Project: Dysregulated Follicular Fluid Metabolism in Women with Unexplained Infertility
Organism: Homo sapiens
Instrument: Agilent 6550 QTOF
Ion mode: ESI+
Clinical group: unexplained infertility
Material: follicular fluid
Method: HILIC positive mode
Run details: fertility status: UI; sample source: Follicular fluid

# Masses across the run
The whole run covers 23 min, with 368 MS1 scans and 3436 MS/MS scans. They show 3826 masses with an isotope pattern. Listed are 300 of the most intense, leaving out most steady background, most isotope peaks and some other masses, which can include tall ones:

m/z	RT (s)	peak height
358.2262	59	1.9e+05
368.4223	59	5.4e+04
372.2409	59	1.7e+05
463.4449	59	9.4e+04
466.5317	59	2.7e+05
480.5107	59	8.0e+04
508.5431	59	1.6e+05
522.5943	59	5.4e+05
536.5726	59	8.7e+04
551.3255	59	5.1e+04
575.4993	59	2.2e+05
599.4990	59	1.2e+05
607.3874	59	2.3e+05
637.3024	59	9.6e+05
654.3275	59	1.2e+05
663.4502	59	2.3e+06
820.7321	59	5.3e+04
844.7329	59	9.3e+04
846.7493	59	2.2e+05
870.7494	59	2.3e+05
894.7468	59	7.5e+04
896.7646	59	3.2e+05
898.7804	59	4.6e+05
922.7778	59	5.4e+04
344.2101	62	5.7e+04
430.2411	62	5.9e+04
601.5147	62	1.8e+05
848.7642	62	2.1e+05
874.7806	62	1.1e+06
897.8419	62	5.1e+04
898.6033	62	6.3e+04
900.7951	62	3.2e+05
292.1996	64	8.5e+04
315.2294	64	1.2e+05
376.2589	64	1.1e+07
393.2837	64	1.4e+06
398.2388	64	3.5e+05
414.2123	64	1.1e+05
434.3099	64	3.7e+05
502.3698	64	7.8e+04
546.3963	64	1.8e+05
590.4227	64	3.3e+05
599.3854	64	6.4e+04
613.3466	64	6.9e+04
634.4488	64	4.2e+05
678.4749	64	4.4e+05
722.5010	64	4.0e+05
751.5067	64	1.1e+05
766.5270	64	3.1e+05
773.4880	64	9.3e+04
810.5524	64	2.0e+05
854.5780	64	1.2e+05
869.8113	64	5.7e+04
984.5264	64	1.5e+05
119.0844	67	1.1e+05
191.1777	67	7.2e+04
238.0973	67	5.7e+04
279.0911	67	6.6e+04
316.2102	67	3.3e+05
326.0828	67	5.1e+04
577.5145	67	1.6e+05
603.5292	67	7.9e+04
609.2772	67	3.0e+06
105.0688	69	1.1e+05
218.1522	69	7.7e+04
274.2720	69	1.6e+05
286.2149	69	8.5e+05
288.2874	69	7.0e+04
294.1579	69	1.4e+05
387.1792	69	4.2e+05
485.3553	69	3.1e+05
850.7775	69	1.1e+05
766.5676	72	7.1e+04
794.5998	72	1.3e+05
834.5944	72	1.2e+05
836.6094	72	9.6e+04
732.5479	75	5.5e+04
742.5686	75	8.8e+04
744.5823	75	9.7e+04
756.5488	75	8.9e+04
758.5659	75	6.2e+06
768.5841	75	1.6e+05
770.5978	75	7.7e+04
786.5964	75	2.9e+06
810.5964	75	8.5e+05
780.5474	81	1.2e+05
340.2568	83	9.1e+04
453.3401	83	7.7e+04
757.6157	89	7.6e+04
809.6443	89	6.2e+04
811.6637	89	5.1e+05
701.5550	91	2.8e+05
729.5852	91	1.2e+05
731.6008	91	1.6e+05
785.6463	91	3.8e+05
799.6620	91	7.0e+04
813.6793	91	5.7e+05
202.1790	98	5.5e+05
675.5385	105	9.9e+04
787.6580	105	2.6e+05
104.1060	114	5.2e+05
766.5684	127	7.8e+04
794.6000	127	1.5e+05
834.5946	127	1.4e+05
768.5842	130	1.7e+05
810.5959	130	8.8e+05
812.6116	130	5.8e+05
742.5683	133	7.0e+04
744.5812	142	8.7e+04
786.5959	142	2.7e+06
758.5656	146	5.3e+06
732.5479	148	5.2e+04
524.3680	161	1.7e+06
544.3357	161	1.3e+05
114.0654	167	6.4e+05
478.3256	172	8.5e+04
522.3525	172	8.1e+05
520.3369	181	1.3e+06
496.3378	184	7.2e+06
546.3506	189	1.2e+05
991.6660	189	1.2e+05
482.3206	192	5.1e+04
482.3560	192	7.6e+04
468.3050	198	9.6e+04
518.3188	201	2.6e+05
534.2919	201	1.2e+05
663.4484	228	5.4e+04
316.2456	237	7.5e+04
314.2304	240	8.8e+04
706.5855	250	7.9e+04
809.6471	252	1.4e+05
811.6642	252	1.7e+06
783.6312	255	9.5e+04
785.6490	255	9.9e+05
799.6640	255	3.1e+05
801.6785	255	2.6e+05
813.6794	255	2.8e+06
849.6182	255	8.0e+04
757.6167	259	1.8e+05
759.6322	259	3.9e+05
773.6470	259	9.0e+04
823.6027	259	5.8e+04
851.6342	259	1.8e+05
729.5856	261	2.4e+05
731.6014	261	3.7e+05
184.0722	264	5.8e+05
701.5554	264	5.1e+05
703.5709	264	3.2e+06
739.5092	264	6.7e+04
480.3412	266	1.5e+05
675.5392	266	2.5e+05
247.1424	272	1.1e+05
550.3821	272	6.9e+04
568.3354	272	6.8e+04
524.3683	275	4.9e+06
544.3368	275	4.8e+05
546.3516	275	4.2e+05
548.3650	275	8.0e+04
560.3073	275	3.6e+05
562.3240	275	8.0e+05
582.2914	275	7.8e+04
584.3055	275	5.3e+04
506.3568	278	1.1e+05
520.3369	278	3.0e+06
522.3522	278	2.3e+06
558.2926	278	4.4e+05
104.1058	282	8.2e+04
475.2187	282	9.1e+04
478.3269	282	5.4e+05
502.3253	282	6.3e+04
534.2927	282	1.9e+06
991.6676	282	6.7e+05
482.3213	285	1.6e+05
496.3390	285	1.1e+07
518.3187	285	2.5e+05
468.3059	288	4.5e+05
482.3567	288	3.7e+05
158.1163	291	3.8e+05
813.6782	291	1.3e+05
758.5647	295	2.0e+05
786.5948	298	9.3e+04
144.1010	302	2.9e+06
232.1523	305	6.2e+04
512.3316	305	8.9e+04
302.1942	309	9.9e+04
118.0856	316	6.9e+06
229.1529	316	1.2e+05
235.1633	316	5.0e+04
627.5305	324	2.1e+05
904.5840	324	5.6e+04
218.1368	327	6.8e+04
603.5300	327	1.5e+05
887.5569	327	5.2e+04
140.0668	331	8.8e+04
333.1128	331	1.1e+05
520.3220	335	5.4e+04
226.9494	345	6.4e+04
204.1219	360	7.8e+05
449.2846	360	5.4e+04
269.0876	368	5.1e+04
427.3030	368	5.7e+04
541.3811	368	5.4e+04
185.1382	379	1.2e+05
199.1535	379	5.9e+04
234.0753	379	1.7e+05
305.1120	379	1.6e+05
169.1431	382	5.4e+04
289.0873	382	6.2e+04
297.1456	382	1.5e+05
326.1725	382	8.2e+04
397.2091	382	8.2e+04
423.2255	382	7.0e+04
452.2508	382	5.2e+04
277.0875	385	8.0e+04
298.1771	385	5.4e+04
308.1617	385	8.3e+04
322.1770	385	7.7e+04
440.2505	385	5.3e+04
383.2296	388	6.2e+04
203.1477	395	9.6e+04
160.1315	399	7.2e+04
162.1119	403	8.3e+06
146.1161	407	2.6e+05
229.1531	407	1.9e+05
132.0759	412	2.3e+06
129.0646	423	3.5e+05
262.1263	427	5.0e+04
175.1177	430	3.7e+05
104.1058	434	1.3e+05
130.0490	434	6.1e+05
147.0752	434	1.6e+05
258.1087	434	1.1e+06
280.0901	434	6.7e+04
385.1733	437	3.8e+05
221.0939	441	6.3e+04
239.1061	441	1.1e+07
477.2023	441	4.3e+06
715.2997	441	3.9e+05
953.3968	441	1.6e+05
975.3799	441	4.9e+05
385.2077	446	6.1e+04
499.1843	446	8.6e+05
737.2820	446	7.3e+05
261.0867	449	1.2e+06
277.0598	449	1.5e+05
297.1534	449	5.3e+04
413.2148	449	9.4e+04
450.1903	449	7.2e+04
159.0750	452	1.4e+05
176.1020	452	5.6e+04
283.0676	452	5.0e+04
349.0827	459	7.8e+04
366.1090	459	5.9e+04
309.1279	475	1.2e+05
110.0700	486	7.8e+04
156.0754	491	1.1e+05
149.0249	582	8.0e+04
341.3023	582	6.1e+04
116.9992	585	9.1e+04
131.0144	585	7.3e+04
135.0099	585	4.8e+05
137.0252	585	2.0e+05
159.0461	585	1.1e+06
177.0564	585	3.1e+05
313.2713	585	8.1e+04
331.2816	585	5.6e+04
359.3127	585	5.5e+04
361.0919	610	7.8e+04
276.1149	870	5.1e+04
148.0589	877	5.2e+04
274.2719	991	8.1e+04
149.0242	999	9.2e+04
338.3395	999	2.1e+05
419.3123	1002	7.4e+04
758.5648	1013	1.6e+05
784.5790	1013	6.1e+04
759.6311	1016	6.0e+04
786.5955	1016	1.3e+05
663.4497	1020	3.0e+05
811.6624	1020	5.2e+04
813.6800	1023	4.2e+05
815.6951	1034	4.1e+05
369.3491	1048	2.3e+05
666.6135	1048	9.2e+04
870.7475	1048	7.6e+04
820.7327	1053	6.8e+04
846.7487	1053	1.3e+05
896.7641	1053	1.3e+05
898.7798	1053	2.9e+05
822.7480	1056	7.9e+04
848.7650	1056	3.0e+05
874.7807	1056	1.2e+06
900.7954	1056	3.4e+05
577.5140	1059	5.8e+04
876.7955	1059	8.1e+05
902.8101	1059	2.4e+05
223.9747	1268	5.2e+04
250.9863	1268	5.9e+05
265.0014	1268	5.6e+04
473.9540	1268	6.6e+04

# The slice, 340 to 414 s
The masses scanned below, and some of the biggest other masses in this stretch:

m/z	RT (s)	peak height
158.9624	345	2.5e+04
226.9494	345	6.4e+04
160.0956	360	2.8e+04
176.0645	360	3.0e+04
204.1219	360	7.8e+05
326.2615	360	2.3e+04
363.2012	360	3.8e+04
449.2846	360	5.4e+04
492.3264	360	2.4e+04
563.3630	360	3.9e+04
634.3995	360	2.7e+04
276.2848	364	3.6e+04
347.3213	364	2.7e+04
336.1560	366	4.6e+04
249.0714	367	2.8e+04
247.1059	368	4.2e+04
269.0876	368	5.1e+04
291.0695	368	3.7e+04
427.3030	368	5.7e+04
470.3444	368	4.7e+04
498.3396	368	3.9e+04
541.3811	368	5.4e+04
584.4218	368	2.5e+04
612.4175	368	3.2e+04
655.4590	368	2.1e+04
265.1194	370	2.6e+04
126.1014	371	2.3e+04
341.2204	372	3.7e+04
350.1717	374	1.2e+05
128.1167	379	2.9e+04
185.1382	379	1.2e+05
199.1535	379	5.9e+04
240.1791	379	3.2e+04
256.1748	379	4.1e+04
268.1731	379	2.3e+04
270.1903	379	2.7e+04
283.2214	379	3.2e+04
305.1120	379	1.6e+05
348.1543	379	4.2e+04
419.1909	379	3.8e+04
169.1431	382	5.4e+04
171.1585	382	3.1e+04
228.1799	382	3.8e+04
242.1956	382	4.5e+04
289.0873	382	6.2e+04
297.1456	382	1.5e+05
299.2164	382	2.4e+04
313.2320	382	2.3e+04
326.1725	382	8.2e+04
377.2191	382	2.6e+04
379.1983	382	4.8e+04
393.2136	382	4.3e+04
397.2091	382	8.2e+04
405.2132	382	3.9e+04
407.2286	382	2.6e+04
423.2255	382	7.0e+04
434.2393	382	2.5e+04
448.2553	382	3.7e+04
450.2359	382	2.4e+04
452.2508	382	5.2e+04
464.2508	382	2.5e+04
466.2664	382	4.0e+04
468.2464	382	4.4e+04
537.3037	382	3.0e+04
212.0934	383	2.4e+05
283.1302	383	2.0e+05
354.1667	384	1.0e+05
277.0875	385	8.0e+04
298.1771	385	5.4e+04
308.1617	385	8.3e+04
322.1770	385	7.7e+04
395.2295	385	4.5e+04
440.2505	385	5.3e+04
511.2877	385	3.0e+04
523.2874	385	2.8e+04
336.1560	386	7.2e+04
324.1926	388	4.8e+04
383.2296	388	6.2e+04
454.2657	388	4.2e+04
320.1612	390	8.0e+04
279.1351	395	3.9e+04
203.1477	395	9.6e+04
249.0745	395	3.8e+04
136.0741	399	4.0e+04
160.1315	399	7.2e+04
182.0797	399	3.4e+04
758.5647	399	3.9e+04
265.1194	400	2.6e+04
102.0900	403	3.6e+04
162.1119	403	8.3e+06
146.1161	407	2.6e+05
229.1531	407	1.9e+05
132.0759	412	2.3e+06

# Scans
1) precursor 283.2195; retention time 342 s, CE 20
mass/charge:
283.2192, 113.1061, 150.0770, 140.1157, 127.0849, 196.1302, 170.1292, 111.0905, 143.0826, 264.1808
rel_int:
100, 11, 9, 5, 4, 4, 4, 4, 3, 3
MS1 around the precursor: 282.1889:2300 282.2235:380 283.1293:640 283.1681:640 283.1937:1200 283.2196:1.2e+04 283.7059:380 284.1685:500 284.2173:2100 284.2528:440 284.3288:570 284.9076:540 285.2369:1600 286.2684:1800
By mass alone: 113.1061 C6H13N2+, 111.0905 C6H11N2+.

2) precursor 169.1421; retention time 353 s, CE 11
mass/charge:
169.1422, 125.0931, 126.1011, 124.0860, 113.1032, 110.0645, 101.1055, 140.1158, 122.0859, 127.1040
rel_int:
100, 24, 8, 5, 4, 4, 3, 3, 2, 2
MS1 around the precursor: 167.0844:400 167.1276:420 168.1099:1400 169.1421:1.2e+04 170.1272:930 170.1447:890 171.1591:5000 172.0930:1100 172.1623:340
By mass alone: 126.1011 C6H12N3+, 124.0860 C6H10N3+.

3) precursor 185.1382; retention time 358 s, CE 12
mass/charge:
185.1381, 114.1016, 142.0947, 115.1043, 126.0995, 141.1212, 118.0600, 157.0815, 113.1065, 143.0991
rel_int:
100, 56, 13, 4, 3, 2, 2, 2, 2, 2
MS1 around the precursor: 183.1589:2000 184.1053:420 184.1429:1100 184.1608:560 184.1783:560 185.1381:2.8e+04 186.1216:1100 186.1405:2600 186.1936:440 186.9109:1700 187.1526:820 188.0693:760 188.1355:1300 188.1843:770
Tentative formulas, best first: C8H17N4O+, score 0.33. By mass alone: 114.1016 C5H12N3+.

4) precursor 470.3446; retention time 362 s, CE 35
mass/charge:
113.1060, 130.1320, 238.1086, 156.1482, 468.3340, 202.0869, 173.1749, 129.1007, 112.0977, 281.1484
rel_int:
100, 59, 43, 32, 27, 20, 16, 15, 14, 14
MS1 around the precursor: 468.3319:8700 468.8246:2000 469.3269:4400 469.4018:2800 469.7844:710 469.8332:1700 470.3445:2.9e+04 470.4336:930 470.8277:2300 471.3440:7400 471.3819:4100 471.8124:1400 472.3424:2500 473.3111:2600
By mass alone: 173.1749 C8H21N4+, 156.1482 C8H18N3+, 130.1320 C6H16N3+, 129.1007 C6H13N2O+, 113.1060 C6H13N2+.

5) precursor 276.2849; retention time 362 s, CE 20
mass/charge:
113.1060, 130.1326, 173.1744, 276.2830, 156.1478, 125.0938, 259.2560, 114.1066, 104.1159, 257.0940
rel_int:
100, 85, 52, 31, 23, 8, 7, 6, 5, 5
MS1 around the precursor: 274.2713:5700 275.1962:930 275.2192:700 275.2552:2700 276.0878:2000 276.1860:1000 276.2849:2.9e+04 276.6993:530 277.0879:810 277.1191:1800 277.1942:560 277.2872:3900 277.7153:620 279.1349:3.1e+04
Tentative formulas, best first: C12H34N7+, score 0.52. The first would be C12H33N7 as [M+H]+. If C12H34N7+: assigned product ions: 173.1744 C8H21N4+, 130.1326 C6H16N3+, 113.1060 C6H13N2+.

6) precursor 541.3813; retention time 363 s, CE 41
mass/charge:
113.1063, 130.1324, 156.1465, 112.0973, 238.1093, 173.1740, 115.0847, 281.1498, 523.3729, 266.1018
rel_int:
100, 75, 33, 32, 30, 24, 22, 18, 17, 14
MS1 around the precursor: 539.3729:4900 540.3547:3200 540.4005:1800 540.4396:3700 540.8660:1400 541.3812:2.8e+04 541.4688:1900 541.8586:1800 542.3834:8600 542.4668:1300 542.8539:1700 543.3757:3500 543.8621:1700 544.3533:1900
By mass alone: 173.1740 C8H21N4+, 130.1324 C6H16N3+, 113.1063 C6H13N2+.

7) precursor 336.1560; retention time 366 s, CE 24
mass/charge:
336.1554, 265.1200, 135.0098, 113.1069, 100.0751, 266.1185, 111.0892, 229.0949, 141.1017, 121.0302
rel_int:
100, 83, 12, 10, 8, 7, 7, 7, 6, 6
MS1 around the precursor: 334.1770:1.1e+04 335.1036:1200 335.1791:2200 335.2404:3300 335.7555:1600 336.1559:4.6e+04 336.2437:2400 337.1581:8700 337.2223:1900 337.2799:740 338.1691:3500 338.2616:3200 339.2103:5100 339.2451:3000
Tentative formulas, best first: C13H26N3O5S+, score 0.57. The first would be C13H25N3O5S as [M+H]+. If C13H26N3O5S+: fragments: 265.1200 C10H21N2O4S+, 141.1017 C7H13N2O+, 135.0098 C4H7O3S+, 121.0302 C4H9O2S+, 113.1069 C6H13N2+, 100.0751 C5H10NO+.

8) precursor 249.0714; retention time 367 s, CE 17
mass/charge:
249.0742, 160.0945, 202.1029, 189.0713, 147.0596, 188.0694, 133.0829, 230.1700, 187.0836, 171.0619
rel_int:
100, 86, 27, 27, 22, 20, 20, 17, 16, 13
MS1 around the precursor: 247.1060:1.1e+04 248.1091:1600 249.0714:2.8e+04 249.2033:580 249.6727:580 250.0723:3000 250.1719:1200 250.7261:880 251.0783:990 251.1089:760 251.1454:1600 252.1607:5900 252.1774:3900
Unassigned.

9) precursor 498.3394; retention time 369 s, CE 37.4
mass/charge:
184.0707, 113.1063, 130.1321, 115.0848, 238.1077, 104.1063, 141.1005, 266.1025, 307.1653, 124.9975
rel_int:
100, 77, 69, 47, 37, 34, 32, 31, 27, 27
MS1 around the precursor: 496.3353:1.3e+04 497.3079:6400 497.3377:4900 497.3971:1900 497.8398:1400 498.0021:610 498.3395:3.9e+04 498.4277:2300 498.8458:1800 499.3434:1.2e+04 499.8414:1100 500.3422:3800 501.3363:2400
By mass alone: 141.1005 C7H13N2O+, 130.1321 C6H16N3+, 113.1063 C6H13N2+, 104.1063 C5H14NO+. Commonly read as 104.1063 (choline), though other structures fit.

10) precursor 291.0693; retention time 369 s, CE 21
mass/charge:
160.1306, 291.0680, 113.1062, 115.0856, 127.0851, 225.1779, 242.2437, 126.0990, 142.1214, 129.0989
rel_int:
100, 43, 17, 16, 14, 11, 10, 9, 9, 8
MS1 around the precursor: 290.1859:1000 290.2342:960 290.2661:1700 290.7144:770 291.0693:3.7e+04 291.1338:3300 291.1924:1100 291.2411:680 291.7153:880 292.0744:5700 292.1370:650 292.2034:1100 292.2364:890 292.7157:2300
By mass alone: 127.0851 C6H11N2O+.

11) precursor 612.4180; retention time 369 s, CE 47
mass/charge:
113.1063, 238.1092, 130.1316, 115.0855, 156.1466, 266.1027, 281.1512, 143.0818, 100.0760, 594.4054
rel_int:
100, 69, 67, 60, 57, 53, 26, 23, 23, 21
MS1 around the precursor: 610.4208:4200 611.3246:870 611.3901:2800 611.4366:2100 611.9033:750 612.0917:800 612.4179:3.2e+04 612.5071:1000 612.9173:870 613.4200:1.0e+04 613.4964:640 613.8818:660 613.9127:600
Losses from the precursor: H2O to 594.4054. By mass alone: 115.0855 C5H11N2O+, 113.1063 C6H13N2+.

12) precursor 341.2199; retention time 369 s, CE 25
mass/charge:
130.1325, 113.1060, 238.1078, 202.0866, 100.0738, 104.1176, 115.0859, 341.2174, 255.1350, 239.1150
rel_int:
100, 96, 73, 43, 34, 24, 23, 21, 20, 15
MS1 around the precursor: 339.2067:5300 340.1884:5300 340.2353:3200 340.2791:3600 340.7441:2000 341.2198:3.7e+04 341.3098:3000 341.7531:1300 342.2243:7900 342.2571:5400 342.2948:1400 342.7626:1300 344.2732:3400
Tentative composition C21H29N2O2+. Estimated probability 0.62.
Peaks: m/z 100.0738 C5H10NO+ | m/z 113.1060 C6H13N2+ | m/z 115.0859 C5H11N2O+ | m/z 238.1078 C15H14N2O+• | m/z 239.1150 C15H15N2O+ | m/z 255.1350 C17H19O2+ (loss of C4H10N2) | m/z 341.2174 C21H29N2O2+ precursor

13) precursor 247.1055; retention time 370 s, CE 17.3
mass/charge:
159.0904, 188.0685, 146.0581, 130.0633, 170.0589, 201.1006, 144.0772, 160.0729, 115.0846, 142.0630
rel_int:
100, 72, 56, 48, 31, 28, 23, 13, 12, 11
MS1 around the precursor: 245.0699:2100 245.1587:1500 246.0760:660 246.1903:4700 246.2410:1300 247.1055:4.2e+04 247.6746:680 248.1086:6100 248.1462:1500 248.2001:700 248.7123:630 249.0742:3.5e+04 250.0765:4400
[M+H]+, C13H14N2O3, CC(=O)NC(Cc1c[nH]c2ccccc12)C(=O)O, N-Acetyltryptophan [level 2].
Peaks: m/z 130.0633 C9H8N+ indolylmethyl (quinolinium) | m/z 142.0630 C10H8N+ | m/z 146.0581 C9H8NO+ | m/z 159.0904 C10H11N2+ tryptophan immonium | m/z 170.0589 C11H8NO+ (loss of C2H7NO2) | m/z 188.0685 C11H10NO2+ (piece *C(Cc1c[nH]c2ccccc12)C(=O)O) | m/z 201.1006 C12H13N2O+ (loss of CH2O2)

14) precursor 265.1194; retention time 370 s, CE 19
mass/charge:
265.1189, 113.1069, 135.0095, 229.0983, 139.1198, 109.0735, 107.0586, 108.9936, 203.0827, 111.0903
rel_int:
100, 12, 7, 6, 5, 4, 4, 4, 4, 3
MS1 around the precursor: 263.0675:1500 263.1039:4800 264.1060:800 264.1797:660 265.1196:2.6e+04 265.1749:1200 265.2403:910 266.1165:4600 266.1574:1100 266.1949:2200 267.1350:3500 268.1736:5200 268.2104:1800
Tentative composition C10H21N2O4S+. Another ion of the same compound would help confirm this. Estimated probability 0.57.
Peaks: m/z 107.0586 C6H7N2+ | m/z 108.9936 C2H5O3S+ | m/z 111.0903 C6H11N2+ | m/z 113.1069 C6H13N2+ | m/z 135.0095 C4H7O3S+ | m/z 203.0827 C8H15N2O2S+ (loss of C2H6O2) | m/z 229.0983 C10H17N2O2S+ (loss of 2 H2O) | m/z 265.1189 C10H21N2O4S+ precursor

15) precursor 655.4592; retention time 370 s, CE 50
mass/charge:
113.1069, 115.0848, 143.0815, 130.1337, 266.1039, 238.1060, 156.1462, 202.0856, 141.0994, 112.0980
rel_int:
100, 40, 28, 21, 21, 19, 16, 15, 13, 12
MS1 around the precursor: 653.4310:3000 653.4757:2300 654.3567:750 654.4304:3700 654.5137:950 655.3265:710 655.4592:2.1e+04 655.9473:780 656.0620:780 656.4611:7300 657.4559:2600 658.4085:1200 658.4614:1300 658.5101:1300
No confident match or formula.

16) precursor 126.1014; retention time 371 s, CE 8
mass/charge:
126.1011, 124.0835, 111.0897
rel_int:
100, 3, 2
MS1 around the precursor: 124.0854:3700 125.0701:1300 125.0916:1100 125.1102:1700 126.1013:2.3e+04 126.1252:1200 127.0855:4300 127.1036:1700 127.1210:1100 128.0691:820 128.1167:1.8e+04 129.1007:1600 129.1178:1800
Tentative composition C6H12N3+. Possibly formed in the source.

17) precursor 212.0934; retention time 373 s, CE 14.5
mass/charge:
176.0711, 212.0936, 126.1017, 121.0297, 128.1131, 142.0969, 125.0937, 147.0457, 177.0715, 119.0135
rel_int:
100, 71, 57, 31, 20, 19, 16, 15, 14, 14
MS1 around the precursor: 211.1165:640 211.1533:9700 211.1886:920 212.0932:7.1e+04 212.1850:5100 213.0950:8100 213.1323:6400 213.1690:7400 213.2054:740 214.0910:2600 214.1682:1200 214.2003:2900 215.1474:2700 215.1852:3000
Losses from the precursor: 2 H2O to 176.0711, C3H9NO2 to 121.0297. By mass alone: 126.1017 C6H12N3+.

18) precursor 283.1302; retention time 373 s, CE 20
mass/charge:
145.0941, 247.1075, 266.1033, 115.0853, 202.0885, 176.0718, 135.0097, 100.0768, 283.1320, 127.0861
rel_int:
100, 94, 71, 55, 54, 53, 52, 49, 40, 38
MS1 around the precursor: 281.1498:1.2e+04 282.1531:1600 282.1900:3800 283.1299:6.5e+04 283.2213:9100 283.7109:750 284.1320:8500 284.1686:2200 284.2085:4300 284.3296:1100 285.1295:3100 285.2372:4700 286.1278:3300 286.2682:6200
Tentative composition C10H23N2O5S+. A better scan would help confirm this.

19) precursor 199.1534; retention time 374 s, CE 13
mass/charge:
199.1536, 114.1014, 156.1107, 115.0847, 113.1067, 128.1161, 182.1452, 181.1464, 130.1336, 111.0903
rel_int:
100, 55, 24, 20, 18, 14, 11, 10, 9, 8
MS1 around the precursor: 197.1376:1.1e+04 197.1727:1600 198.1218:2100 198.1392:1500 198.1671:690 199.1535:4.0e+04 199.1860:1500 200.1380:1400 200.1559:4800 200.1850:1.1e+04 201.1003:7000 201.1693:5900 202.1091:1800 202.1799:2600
By mass alone: 114.1014 C5H12N3+, 113.1067 C6H13N2+, 111.0903 C6H11N2+.

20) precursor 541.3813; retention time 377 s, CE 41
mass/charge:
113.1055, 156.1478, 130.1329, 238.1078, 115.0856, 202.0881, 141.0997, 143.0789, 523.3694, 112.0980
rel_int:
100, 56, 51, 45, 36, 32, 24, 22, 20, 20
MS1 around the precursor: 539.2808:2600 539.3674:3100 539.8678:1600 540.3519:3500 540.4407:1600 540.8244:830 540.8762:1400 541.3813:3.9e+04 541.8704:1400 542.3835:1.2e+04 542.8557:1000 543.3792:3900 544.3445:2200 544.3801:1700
Losses from the precursor: H2O to 523.3694. By mass alone: 156.1478 C8H18N3+, 130.1329 C6H16N3+, 115.0856 C5H11N2O+.

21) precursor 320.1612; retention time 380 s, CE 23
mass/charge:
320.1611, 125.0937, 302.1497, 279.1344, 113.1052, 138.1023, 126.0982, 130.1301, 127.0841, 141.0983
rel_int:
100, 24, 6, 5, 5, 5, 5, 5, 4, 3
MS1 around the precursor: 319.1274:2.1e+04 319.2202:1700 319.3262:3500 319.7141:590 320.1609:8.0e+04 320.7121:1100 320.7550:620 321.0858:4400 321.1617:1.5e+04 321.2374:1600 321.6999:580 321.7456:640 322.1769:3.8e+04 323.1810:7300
Tentative formulas, best first: C13H26N3O4S+, score 0.63. The first would be C13H25N3O4S as [M+H]+. If C13H26N3O4S+: peaks explained: 302.1497 C13H24N3O3S+, 279.1344 C11H23N2O4S+. Losses from the precursor: H2O to 302.1497.

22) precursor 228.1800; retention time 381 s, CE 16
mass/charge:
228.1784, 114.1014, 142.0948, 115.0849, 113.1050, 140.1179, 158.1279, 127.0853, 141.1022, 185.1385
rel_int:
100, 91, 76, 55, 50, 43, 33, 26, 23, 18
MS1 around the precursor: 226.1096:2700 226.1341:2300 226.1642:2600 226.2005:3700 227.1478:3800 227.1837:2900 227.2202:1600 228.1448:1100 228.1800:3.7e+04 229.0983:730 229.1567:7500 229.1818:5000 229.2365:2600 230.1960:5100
By mass alone: 127.0853 C6H11N2O+, 115.0849 C5H11N2O+, 114.1014 C5H12N3+.

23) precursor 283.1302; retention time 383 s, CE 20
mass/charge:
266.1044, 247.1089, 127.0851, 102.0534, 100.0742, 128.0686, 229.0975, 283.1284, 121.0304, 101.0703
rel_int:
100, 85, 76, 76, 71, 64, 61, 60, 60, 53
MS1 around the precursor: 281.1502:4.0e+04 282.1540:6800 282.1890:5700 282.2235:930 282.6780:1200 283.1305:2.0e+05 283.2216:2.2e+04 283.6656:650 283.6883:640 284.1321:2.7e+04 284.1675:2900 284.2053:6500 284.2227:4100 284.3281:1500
Ion C10H23N2O5S+, likely [M+H]+ of C10H22N2O5S; structure open. Estimated probability 0.73.
Peaks: m/z 100.0742 C5H10NO+ | m/z 101.0703 C4H9N2O+ | m/z 102.0534 C4H8NO2+ | m/z 121.0304 C4H9O2S+ | m/z 127.0851 C6H11N2O+ | m/z 128.0686 C6H10NO2+ | m/z 229.0975 C10H17N2O2S+ (loss of 3 H2O) | m/z 247.1089 C10H19N2O3S+ (loss of 2 H2O) | m/z 283.1284 C10H23N2O5S+ precursor

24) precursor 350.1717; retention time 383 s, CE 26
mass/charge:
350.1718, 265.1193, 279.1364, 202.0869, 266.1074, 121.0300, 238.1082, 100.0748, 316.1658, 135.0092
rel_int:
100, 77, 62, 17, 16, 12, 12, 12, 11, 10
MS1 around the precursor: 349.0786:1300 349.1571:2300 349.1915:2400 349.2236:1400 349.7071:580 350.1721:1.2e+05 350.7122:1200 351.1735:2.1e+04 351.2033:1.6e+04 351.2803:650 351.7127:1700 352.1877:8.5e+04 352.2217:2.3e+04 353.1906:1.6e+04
Reads as iron adduct ion (FeC15H34O5+). Estimated probability 0.57.

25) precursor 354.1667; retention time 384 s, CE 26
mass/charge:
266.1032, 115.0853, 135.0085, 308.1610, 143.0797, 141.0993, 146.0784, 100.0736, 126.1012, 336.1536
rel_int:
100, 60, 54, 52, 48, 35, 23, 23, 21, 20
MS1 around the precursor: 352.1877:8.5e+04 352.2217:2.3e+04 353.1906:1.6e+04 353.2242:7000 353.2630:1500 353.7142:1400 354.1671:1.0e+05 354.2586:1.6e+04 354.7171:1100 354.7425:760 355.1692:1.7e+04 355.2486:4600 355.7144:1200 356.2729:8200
Losses from the precursor: CH2O2 to 308.1610. By mass alone: 143.0797 C6H11N2O2+, 126.1012 C6H12N3+, 115.0853 C5H11N2O+.

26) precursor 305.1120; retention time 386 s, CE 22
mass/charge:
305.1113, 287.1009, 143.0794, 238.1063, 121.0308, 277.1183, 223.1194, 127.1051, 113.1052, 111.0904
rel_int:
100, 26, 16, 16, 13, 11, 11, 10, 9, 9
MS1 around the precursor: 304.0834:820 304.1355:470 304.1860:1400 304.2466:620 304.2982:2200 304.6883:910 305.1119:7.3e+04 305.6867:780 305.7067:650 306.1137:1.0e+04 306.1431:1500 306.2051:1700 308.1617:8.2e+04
Ion C10H22N2NaO5S+, likely [M+Na]+ of C10H22N2O5S; structure open. Another ion of the same compound would help confirm this. Estimated probability 0.72.
Peaks: m/z 111.0904 C6H11N2+ | m/z 113.1052 C6H13N2+ | m/z 121.0308 C4H9O2S+ | m/z 143.0794 C6H11N2O2+ | m/z 287.1009 C10H20N2NaO4S+ (loss of H2O) | m/z 305.1113 C10H22N2NaO5S+ precursor

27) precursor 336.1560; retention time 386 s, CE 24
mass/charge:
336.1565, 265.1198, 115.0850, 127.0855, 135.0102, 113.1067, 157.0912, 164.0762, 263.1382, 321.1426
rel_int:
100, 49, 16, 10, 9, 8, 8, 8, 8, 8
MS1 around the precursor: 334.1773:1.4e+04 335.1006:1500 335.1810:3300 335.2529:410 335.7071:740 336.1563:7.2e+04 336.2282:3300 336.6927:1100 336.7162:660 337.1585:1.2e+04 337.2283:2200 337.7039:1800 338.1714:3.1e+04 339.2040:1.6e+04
Tentative formulas, best first: C13H26N3O5S+, score 0.15. By mass alone: 127.0855 C6H11N2O+, 115.0850 C5H11N2O+, 113.1067 C6H13N2+.

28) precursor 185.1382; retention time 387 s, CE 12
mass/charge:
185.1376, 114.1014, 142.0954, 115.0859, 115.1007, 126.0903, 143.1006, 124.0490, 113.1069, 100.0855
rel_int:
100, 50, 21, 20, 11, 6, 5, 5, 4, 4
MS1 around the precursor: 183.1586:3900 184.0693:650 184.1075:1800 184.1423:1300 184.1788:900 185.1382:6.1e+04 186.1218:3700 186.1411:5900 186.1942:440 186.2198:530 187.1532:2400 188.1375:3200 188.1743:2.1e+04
Tentative composition C8H17N4O+. Estimated probability 0.54.
Peaks: m/z 100.0855 C4H10N3+ (loss of C4H7NO) | m/z 113.1069 C6H13N2+ (loss of C2H4N2O) | m/z 114.1014 C5H12N3+ (loss of C3H5NO) | m/z 115.0859 C5H11N2O+ (loss of C3H6N2) | m/z 126.0903 C7H12NO+ (loss of CH5N3) | m/z 142.0954 C6H12N3O+ (loss of C2H5N) | m/z 185.1376 C8H17N4O+ precursor

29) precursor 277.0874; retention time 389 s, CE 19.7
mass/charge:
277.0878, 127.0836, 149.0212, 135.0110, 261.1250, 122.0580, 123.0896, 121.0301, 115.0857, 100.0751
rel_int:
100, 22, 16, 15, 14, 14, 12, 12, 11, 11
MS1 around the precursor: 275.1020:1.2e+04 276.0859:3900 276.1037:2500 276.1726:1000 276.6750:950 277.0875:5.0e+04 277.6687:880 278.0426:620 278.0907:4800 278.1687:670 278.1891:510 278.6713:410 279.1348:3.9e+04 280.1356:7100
Unknown.

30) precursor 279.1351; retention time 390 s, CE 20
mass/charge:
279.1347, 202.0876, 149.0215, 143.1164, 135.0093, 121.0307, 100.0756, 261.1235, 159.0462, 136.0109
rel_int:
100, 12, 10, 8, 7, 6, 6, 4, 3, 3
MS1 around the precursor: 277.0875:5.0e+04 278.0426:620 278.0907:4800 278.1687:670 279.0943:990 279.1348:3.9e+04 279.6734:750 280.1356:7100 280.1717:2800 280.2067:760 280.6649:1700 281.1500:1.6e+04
Tentative formulas, best first: C11H23N2O4S+, score 0.73. The first would be C11H22N2O4S as [M+H]+. If C11H23N2O4S+: fragment formulas: 261.1235 C11H21N2O3S+, 202.0876 C9H16NO2S+, 159.0462 C7H11O2S+, 149.0215 C8H5O3+, 143.1164 C7H15N2O+, 135.0093 C4H7O3S+, 121.0307 C4H9O2S+, 100.0756 C5H10NO+. Losses from the precursor: H2O to 261.1235.

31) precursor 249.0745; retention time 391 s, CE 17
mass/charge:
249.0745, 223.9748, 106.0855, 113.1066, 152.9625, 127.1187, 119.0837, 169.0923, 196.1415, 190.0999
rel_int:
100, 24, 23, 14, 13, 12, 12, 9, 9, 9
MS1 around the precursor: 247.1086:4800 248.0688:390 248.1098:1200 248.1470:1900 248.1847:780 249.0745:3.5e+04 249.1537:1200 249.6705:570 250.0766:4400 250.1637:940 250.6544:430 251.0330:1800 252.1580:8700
By mass alone: 113.1066 C6H13N2+, 106.0855 C4H12NO2+.

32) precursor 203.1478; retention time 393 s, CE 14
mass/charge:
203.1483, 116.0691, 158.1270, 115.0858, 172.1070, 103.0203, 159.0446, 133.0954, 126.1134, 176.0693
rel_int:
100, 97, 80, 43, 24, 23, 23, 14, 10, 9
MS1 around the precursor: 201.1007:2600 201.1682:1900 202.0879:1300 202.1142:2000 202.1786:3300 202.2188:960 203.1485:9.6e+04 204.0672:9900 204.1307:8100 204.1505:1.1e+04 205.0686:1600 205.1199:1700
Ion C8H19N4O2+, likely [M+H]+ of C8H18N4O2; structure open. Estimated probability 0.75. Class: Carboxylic acids and derivatives.
Possible structures for C8H18N4O2 [M+H]+ (probability): Symmetric dimethylarginine, CN=C(NC)NCCCC(N)C(=O)O (0.21) | other (0.79)
Peaks: m/z 115.0858 C5H11N2O+ (loss of C3H8N2O) | m/z 116.0691 C5H10NO2+ (loss of C3H9N3) | m/z 133.0954 C5H13N2O2+ (loss of C3H6N2) | m/z 158.1270 C7H16N3O+ (loss of CH3NO) | m/z 172.1070 C7H14N3O2+ (loss of CH5N) | m/z 203.1483 C8H19N4O2+ precursor

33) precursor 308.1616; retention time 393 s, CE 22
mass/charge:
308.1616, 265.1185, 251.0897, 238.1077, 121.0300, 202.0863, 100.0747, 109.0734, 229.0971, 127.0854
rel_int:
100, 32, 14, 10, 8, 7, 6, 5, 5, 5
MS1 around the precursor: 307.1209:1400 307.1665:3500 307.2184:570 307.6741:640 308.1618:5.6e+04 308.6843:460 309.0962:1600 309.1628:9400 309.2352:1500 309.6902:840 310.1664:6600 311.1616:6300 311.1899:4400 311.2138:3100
By mass alone: 127.0854 C6H11N2O+, 100.0747 C5H10NO+.

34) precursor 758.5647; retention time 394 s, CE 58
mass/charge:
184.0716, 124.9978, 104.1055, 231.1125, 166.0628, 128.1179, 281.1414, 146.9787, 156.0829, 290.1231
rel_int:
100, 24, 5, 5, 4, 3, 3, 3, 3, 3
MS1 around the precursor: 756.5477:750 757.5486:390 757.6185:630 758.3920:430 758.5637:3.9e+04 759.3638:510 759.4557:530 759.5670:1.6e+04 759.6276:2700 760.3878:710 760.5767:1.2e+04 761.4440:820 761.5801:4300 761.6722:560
Ion C42H81NO8P+, likely [M+H]+ of C42H80NO8P; structure open. Estimated probability 0.95.
Peaks: m/z 104.1055 C5H14NO+ | m/z 124.9978 C2H6O4P+ | m/z 166.0628 C12H8N+ | m/z 184.0716 C5H15NO4P+ | m/z 231.1125 C11H20O3P+

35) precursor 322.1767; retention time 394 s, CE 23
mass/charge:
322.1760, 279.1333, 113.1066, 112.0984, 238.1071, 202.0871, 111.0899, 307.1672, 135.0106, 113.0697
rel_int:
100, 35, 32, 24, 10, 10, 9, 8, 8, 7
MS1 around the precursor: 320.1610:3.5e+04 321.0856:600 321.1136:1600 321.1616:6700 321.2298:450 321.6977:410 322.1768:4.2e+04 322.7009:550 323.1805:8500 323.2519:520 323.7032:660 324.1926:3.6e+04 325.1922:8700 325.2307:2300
By mass alone: 113.1066 C6H13N2+, 113.0697 C5H9N2O+.

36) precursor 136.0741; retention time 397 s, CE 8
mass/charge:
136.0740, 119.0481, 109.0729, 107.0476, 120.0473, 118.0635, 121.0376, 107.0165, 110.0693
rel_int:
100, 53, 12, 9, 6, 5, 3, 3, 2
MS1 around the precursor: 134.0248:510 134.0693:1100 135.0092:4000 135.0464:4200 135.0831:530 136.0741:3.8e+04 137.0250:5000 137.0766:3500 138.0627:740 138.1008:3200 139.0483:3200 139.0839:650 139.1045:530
Ion formula C8H10NO+; adduct and structure open. Possibly formed in the source. Estimated probability 0.92.
Peaks: m/z 107.0476 C7H7O+ (loss of CH3N) | m/z 118.0635 C8H8N+ (loss of H2O) | m/z 119.0481 C8H7O+ (loss of NH3) | m/z 136.0740 C8H10NO+ precursor

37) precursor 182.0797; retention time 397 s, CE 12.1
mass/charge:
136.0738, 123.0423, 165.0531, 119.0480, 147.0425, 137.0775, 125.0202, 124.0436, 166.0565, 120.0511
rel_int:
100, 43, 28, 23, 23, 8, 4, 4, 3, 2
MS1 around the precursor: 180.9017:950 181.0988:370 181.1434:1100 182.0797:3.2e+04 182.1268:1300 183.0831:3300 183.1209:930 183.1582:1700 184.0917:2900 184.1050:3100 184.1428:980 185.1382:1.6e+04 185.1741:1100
Tyrosine, C9H11NO3, [M+H]+, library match (level 2). SMILES NC(Cc1ccc(O)cc1)C(=O)O. Class: Organic acids and derivatives / Carboxylic acids and derivatives.
Peaks: m/z 119.0480 C8H7O+ (loss of CH5NO2) | m/z 123.0423 C7H7O2+ (loss of C2H5NO) | m/z 136.0738 C8H10NO+ (loss of CH2O2) | m/z 147.0425 C9H7O2+ (loss of H2O + NH3) | m/z 165.0531 C9H9O3+ (loss of NH3)

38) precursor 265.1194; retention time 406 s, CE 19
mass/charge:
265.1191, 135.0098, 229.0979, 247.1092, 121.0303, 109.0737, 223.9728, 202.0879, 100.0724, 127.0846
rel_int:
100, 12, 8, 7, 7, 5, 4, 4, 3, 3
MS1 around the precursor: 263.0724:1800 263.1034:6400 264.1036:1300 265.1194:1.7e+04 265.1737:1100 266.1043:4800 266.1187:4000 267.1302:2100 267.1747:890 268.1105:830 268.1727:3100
Tentative composition C10H21N2O4S+. Another ion of the same compound would help confirm this. Estimated probability 0.82.
Peaks: m/z 121.0303 C4H9O2S+ | m/z 127.0846 C6H11N2O+ | m/z 135.0098 C4H7O3S+ | m/z 202.0879 C9H16NO2S+ (loss of CH5NO2) | m/z 229.0979 C10H17N2O2S+ (loss of 2 H2O) | m/z 247.1092 C10H19N2O3S+ (loss of H2O) | m/z 265.1191 C10H21N2O4S+ precursor

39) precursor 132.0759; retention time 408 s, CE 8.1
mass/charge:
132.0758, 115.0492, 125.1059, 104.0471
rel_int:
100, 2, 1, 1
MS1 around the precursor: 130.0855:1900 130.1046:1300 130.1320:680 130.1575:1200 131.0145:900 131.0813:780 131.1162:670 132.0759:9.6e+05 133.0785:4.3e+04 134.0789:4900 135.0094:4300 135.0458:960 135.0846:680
Ion formula C4H10N3O2+; adduct and structure open. Estimated probability 0.99.
Peaks: m/z 115.0492 C4H7N2O2+ (loss of NH3) | m/z 132.0758 C4H10N3O2+ precursor

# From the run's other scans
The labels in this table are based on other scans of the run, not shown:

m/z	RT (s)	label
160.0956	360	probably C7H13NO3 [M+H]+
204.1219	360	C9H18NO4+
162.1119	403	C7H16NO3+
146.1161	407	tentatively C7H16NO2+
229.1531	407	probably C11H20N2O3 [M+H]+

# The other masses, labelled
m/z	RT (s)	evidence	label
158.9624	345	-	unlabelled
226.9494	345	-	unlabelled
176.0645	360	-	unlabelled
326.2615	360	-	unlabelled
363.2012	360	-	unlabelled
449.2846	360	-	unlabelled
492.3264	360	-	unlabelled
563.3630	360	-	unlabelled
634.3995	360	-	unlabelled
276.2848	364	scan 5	unlabelled
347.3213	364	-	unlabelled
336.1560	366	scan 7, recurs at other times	unlabelled (perhaps background, or a peak's tail)
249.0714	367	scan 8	unlabelled
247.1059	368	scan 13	putatively N-Acetyltryptophan, C13H14N2O3 [M+H]+
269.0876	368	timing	probably [M+Na]+ of the molecule that gives 247.1059 (putatively N-Acetyltryptophan)
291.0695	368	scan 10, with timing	probably [M+2Na-H]+ of the molecule that gives 247.1059 (putatively N-Acetyltryptophan)
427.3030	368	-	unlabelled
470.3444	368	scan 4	unlabelled
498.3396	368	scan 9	unlabelled
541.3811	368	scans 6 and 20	unlabelled
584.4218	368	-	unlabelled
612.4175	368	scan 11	unlabelled
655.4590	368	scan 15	unlabelled
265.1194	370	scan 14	tentatively C10H21N2O4S+
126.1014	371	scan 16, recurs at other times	tentatively C6H12N3+ (perhaps background, or a peak's tail)
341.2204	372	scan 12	tentatively C21H29N2O2+
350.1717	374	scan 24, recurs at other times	probably an iron adduct ion (perhaps background, or a peak's tail)
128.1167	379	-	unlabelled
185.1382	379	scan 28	tentatively C8H17N4O+
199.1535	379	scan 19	unlabelled
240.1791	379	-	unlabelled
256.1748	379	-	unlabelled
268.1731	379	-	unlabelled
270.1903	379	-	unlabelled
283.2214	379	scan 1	unlabelled
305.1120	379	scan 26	probably C10H22N2O5S [M+Na]+
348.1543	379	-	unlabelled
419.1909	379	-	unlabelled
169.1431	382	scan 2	unlabelled
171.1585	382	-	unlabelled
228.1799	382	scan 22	unlabelled
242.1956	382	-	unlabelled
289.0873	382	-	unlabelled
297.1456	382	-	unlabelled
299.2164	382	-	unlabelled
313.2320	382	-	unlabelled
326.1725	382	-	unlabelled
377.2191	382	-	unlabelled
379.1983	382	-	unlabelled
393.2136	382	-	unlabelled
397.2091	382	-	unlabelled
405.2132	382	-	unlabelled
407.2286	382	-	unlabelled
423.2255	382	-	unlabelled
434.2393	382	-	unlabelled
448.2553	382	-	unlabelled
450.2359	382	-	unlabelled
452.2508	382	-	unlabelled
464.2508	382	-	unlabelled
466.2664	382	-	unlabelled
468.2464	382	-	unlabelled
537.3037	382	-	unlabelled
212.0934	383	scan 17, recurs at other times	unlabelled (perhaps background, or a peak's tail)
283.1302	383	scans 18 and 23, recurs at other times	probably C10H22N2O5S [M+H]+ (perhaps background, or a peak's tail)
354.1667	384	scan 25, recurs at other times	unlabelled (perhaps background, or a peak's tail)
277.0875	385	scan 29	unlabelled
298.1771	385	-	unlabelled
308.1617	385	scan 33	unlabelled
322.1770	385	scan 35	unlabelled
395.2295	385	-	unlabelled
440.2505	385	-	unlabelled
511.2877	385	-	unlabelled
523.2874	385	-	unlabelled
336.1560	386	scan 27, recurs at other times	unlabelled (perhaps background, or a peak's tail)
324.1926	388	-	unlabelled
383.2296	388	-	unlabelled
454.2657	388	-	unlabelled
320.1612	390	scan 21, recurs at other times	unlabelled (perhaps background, or a peak's tail)
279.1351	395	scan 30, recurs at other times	unlabelled (perhaps background, or a peak's tail)
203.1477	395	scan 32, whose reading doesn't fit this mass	unlabelled
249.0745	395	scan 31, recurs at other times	unlabelled (perhaps background, or a peak's tail)
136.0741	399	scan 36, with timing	C8H10NO+, probably an in-source fragment of the molecule that gives 182.0797 (putatively Tyrosine)
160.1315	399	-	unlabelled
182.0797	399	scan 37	putatively Tyrosine, C9H11NO3 [M+H]+
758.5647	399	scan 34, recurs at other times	probably C42H80NO8P [M+H]+ (perhaps background, or a peak's tail)
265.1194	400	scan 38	tentatively C10H21N2O4S+
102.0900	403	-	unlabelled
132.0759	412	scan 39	C4H10N3O2+

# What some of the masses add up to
- At 368 s, 3 masses probably come from one molecule, putatively N-Acetyltryptophan (C13H14N2O3): 247.1059 [M+H]+, 269.0876 [M+Na]+ and 291.0695 [M+2Na-H]+.
- At 399 s, 2 masses probably come from one molecule, putatively Tyrosine (C9H11NO3): 182.0797 [M+H]+ and 136.0741 fragment.